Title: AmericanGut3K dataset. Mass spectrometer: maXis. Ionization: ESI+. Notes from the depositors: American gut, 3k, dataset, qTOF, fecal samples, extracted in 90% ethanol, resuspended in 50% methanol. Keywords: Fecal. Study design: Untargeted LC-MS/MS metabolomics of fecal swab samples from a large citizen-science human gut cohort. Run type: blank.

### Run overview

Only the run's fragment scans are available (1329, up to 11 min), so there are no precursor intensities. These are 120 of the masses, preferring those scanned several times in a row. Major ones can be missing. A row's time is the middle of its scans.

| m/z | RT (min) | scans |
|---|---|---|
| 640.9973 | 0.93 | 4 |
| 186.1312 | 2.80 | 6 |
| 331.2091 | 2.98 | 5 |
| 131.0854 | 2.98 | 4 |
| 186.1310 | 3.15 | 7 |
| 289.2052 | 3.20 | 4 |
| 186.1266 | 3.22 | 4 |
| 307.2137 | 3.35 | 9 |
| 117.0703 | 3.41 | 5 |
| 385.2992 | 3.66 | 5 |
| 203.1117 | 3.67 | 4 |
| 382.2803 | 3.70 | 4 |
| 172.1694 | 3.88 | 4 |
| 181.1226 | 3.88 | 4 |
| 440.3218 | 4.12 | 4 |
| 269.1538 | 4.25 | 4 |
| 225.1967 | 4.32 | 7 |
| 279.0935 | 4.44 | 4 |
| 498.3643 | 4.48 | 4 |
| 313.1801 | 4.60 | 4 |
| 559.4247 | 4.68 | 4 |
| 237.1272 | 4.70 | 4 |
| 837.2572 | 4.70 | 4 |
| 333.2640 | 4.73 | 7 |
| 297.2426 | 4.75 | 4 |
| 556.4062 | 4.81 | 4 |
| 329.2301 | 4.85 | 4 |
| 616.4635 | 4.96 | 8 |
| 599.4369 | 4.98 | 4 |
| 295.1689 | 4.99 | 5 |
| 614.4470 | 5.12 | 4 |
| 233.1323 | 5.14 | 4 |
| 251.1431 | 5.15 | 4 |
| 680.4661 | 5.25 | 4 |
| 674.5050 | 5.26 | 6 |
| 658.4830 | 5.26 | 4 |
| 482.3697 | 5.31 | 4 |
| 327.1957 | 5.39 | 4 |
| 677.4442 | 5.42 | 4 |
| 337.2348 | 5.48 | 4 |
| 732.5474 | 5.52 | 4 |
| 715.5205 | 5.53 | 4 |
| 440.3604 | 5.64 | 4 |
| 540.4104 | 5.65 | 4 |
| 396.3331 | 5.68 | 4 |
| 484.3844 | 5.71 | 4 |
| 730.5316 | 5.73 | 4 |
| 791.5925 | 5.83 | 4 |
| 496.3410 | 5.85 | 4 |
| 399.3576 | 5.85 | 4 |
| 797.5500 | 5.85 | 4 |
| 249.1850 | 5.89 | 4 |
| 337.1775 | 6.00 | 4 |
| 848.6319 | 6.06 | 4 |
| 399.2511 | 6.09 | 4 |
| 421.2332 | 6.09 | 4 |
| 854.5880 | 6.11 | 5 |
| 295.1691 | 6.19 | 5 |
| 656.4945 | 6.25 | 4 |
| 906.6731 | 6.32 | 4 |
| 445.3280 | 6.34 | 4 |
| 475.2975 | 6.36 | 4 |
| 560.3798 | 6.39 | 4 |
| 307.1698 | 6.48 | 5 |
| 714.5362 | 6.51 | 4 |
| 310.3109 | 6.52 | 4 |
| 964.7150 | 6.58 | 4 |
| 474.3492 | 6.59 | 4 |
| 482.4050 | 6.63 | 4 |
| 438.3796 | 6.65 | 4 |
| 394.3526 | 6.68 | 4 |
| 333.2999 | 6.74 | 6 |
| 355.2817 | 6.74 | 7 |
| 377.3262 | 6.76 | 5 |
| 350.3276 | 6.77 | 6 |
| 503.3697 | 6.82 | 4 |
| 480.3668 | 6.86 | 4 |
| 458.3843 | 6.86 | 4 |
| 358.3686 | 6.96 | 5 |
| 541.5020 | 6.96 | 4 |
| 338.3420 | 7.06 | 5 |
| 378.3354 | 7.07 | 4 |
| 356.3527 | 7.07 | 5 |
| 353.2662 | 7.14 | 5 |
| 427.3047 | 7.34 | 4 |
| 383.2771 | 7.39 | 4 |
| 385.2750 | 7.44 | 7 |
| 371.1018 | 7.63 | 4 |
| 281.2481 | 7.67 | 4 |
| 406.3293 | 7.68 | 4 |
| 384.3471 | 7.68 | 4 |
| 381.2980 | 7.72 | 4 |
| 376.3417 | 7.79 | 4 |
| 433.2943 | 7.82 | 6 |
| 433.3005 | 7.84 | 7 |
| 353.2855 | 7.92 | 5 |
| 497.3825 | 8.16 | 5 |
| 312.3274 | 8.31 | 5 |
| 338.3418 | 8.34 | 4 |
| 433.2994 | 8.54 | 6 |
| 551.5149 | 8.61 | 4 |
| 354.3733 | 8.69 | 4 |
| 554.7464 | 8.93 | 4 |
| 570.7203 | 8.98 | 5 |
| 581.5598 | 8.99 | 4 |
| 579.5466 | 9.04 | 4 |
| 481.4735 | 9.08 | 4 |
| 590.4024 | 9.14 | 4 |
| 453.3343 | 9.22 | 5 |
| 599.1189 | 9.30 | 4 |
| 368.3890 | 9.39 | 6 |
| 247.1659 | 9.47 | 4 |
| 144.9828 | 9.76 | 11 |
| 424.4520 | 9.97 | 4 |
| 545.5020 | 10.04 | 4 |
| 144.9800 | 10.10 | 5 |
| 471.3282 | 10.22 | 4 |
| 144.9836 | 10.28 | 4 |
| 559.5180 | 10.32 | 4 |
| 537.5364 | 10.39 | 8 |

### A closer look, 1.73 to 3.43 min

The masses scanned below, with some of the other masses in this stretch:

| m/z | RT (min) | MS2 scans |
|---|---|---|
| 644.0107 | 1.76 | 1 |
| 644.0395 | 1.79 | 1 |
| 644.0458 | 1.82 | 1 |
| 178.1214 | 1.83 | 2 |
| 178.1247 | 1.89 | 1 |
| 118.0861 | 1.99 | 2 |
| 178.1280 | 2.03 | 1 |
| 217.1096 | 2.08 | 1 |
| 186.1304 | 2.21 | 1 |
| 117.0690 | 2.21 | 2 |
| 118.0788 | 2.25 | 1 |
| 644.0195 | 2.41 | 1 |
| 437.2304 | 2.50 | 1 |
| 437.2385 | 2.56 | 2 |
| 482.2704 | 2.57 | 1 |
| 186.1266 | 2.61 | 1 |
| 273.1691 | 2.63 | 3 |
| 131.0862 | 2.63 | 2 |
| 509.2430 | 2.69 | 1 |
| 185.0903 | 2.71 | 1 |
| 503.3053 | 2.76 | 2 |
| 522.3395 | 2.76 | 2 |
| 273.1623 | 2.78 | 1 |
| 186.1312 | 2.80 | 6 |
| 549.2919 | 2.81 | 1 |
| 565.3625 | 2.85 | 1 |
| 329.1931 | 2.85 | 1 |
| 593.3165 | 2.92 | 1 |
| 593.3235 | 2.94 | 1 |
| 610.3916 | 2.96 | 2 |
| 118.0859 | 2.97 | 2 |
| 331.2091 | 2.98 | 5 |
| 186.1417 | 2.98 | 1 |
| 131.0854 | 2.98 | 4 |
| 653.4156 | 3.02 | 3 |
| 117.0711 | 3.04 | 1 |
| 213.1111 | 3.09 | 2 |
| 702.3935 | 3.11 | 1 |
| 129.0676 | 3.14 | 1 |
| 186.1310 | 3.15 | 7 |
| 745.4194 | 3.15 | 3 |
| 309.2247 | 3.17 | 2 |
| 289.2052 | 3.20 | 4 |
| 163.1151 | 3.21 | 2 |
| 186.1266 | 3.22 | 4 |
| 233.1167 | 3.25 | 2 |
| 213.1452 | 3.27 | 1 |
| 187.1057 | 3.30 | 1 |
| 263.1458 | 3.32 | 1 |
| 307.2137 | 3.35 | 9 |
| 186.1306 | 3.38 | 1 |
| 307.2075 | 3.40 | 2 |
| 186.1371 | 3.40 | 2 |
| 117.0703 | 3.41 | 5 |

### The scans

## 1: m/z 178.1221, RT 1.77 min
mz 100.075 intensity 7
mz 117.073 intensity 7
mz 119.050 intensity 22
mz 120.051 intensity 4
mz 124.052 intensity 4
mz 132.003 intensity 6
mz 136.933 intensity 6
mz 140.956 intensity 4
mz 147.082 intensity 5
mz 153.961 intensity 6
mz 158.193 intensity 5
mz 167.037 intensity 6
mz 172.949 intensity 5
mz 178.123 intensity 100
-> Ion C11H16NO+, likely [M+H]+ of C11H15NO; structure open.

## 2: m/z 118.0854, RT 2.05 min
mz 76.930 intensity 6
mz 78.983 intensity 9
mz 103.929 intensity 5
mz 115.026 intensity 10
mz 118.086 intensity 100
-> Tentative composition C5H12NO2+. This scan alone may not settle the call.

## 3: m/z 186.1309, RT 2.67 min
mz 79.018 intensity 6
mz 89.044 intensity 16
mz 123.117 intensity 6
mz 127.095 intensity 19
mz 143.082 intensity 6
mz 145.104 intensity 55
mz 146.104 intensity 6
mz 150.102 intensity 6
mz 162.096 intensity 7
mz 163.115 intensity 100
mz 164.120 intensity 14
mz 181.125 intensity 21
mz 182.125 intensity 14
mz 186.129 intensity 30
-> Small ions: 123.117 C9H15+. No formula scored well. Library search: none.

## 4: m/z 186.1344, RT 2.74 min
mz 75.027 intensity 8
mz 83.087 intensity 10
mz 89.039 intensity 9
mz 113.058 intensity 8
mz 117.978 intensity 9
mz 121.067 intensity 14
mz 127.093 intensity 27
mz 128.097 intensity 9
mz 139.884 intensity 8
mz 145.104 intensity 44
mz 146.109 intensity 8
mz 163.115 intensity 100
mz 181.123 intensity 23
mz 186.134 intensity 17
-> No formula scored well. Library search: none.

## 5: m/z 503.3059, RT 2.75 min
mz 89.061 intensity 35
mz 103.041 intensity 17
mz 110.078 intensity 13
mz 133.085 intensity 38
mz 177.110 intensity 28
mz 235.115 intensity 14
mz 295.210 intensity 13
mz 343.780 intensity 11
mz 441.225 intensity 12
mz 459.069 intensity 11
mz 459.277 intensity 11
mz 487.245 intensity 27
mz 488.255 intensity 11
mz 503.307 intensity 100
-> [M+H]+ of C22H46O12, probably undecaethylene glycol, OCCOCCOCCOCCOCCOCCOCCOCCOCCOCCOCCO. Some main peaks are unassigned, so the spectrum may be mixed.

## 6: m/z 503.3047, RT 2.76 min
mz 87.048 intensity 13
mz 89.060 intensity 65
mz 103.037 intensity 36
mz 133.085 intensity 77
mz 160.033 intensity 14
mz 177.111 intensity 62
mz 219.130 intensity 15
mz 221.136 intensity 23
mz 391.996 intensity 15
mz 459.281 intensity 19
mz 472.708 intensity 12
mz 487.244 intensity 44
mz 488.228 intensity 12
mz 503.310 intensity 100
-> Small ions: 89.060 C4H9O2+. Often a marker: 89.060 (polyethylene glycol unit); isomers are possible. No formula scored well. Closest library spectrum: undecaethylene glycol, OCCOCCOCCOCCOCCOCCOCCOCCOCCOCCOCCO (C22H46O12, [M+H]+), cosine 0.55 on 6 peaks; too weak to name it.

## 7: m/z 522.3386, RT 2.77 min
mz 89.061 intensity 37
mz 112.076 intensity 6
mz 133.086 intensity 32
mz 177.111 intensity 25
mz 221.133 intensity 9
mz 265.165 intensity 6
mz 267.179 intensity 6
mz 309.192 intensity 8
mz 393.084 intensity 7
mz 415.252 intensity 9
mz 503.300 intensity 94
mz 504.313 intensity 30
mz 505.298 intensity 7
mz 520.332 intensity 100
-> Small ions: 112.076 C6H10NO+, 89.061 C4H9O2+. Often a marker: 89.061 (polyethylene glycol unit); isomers are possible. No formula scored well. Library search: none.

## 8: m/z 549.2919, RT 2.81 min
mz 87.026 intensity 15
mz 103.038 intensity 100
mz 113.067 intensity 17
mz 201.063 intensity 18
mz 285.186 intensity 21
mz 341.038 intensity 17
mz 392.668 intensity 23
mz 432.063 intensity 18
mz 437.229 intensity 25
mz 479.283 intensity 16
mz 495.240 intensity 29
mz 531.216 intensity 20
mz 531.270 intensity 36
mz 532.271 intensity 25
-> Small ions: 103.038 C4H7O3+. No formula scored well. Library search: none.

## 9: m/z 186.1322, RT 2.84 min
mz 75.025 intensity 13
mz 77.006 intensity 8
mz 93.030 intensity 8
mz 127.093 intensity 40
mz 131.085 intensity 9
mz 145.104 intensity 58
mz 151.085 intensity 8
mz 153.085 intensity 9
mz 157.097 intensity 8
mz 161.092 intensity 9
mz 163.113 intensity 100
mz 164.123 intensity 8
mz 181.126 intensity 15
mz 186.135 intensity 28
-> No formula scored well. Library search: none.

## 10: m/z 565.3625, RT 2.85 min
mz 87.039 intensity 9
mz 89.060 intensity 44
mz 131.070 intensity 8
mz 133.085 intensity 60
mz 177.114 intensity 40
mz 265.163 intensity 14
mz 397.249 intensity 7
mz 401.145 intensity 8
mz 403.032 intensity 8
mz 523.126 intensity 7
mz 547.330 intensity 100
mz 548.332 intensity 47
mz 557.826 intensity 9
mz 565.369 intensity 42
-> Small ions: 131.070 C6H11O3+, 89.060 C4H9O2+. Often a marker: 89.060 (polyethylene glycol unit); isomers are possible. No formula scored well. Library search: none.

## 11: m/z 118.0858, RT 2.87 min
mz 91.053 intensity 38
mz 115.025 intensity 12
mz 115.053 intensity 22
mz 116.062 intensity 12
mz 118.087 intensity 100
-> Ion formula C5H12NO2+; adduct and structure open. This scan alone may not settle the call.

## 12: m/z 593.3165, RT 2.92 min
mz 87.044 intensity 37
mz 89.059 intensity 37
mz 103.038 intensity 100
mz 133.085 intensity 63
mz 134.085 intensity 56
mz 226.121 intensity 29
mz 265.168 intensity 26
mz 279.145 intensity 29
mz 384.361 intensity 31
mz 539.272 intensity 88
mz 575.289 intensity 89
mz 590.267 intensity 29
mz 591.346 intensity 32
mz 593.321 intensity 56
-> Small ions: 103.038 C4H7O3+, 89.059 C4H9O2+, 87.044 C4H7O2+. Often a marker: 89.059 (polyethylene glycol unit); isomers are possible. No formula scored well. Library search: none.

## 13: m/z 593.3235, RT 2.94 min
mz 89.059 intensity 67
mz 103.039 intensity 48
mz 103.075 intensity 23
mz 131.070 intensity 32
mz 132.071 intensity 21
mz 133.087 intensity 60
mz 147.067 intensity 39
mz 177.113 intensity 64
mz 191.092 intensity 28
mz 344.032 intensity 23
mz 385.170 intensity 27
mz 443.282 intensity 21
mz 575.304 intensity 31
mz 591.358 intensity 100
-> Small ions: 103.039 C4H7O3+, 89.059 C4H9O2+. Often a marker: 89.059 (polyethylene glycol unit); isomers are possible. No formula scored well. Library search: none.

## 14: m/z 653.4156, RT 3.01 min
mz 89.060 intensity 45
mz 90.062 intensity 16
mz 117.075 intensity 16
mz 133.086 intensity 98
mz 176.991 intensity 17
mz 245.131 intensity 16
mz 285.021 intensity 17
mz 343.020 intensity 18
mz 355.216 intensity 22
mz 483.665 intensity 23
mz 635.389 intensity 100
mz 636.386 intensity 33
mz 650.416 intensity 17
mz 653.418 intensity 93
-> Precursor loses NH3 to 636.386. Small ions: 89.060 C4H9O2+. Often a marker: 89.060 (polyethylene glycol unit); isomers are possible. No formula scored well. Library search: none.

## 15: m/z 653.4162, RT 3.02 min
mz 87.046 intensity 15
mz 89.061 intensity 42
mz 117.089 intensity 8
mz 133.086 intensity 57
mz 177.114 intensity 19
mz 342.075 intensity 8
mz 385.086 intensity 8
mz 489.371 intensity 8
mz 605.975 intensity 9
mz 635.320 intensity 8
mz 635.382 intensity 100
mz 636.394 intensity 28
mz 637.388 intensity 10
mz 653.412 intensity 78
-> Small ions: 133.086 C6H13O3+, 89.061 C4H9O2+. Often a marker: 133.086 (polyethylene glycol unit), 89.061 (polyethylene glycol unit); isomers are possible. No formula scored well. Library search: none.

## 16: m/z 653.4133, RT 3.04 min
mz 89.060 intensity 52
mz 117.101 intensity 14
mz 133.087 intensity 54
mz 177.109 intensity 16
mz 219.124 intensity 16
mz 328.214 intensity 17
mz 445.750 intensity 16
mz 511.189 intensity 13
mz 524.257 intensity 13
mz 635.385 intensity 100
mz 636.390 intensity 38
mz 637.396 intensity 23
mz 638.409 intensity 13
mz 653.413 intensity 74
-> Small ions: 117.101 C5H13N2O+, 89.060 C4H9O2+. Often a marker: 89.060 (polyethylene glycol unit); isomers are possible. No formula scored well. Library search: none.

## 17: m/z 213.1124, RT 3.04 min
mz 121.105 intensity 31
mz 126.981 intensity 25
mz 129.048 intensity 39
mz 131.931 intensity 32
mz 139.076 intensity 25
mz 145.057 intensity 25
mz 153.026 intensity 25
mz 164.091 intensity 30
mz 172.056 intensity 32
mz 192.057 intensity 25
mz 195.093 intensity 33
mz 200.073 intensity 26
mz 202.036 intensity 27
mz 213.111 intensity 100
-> Tentative composition C11H17O4+. The call may need more than this one scan.

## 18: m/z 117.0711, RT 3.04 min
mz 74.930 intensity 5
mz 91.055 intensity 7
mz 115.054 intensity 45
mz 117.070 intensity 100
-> Ion formula C9H9+; adduct and structure open.

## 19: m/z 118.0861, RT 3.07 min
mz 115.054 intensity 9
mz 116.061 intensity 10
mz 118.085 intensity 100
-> Tentative composition C5H12NO2+. This scan alone may not settle the call.

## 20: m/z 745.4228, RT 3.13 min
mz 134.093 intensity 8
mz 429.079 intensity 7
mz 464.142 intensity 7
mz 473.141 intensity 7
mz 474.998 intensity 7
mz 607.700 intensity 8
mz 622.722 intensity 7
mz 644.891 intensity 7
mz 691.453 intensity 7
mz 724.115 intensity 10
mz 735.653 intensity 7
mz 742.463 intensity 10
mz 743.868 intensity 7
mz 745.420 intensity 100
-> Tentative composition C32H66NaO17+. This scan alone may not settle the call.

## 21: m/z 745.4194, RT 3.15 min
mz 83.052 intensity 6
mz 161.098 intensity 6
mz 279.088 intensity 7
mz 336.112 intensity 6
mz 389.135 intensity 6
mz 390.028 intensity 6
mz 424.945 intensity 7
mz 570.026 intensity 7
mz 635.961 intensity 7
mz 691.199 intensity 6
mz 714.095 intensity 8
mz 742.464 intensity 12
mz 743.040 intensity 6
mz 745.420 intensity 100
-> Tentative composition C32H66NaO17+. This scan alone may not settle the call.

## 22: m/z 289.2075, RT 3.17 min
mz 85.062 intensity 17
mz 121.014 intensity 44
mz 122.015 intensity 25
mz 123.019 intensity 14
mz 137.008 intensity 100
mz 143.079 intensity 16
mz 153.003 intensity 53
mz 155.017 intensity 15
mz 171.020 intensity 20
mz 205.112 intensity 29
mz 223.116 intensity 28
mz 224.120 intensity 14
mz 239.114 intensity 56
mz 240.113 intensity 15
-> No formula scored well. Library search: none.

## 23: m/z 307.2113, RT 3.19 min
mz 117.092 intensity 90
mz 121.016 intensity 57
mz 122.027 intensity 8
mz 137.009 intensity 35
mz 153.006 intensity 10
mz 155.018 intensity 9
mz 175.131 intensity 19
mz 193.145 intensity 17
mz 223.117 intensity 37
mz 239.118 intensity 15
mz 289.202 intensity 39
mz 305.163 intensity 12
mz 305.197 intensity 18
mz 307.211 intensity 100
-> Tentative formulas, best first: C16H27N4O2+ 0.50. If right, neutral C16H26N4O2, [M+H]+. Assuming C16H27N4O2+: assigned ions: 289.202 C16H25N4O+, 193.145 C10H17N4+, 137.009 C4HN4O2+, 117.092 C6H13O2+. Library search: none.

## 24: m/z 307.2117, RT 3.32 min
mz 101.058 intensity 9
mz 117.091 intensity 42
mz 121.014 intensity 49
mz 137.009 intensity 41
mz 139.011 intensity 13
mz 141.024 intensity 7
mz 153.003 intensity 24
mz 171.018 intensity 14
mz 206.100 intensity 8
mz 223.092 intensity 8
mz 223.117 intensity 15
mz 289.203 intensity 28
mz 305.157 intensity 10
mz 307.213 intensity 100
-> Tentative formulas, best first: C16H27N4O2+ 0.65. If right, neutral C16H26N4O2, [M+H]+. Assuming C16H27N4O2+: assigned ions: 289.203 C16H25N4O+, 223.117 C10H15N4O2+, 137.009 C4HN4O2+, 121.014 C4HN4O+, 117.091 C6H13O2+. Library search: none.

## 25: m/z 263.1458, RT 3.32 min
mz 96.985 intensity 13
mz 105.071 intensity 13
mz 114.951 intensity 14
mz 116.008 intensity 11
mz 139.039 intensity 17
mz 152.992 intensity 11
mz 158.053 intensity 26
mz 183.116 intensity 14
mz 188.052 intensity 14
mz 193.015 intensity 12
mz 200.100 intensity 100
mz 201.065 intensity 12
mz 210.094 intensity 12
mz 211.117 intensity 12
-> No formula scored well. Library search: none.

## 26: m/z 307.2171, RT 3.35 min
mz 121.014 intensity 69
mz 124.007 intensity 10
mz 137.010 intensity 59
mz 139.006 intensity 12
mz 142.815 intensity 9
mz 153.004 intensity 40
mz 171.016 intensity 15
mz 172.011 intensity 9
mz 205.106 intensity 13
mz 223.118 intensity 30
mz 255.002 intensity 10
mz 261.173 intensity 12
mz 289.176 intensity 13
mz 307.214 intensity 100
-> No formula scored well. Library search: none.

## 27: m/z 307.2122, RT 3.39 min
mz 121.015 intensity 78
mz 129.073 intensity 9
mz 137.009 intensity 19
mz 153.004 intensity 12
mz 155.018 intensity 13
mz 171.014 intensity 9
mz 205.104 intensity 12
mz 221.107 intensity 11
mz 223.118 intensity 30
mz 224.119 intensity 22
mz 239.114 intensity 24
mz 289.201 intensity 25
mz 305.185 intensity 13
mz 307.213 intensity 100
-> Precursor loses H2O to 289.201. Tentative formulas, best first: C16H27N4O2+ 0.58. If right, neutral C16H26N4O2, [M+H]+. Assuming C16H27N4O2+: assigned product ions: 289.201 C16H25N4O+, 223.118 C10H15N4O2+, 137.009 C4HN4O2+, 121.015 C4HN4O+. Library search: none.

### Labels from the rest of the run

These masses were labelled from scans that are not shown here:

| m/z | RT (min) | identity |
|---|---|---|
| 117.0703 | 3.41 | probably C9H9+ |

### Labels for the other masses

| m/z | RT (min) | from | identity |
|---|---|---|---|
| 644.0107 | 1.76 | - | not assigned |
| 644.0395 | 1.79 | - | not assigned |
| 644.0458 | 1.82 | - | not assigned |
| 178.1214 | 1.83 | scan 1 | probably C11H15NO [M+H]+ |
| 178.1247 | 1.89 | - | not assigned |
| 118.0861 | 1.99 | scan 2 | tentatively C5H12NO2+ |
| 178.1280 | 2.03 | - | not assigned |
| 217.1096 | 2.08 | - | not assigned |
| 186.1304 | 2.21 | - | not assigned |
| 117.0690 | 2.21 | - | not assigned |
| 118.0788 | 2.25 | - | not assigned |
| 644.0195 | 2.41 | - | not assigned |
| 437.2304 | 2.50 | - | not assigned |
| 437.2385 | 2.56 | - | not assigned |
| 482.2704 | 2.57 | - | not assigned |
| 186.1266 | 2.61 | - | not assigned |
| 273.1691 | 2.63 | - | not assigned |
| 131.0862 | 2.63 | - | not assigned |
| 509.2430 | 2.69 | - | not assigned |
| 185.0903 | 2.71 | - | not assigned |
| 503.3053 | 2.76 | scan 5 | likely undecaethylene glycol, C22H46O12 [M+H]+ (the spectrum may be mixed), usually a lab contaminant |
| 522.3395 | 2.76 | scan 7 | not assigned |
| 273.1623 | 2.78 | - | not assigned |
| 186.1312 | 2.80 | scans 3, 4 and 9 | not assigned |
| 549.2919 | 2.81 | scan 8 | not assigned |
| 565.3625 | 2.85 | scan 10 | not assigned |
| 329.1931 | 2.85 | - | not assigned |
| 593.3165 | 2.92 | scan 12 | not assigned |
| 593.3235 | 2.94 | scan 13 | not assigned |
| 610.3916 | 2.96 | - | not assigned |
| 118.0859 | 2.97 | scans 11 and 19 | probably C5H12NO2+ |
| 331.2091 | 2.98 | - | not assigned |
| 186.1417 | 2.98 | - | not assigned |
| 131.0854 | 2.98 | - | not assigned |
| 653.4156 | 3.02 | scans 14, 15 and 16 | not assigned |
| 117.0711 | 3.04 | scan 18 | probably C9H9+ |
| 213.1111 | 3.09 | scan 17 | tentatively C11H17O4+ |
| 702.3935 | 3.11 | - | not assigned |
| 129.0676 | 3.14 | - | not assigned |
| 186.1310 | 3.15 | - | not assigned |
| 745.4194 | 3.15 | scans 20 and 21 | tentatively C32H66NaO17+ |
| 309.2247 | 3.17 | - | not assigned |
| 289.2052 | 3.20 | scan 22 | not assigned |
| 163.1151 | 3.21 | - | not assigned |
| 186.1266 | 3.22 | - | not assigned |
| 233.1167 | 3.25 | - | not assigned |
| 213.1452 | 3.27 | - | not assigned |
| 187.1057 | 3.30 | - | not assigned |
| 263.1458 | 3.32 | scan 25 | not assigned |
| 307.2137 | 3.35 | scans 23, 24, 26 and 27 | not assigned |
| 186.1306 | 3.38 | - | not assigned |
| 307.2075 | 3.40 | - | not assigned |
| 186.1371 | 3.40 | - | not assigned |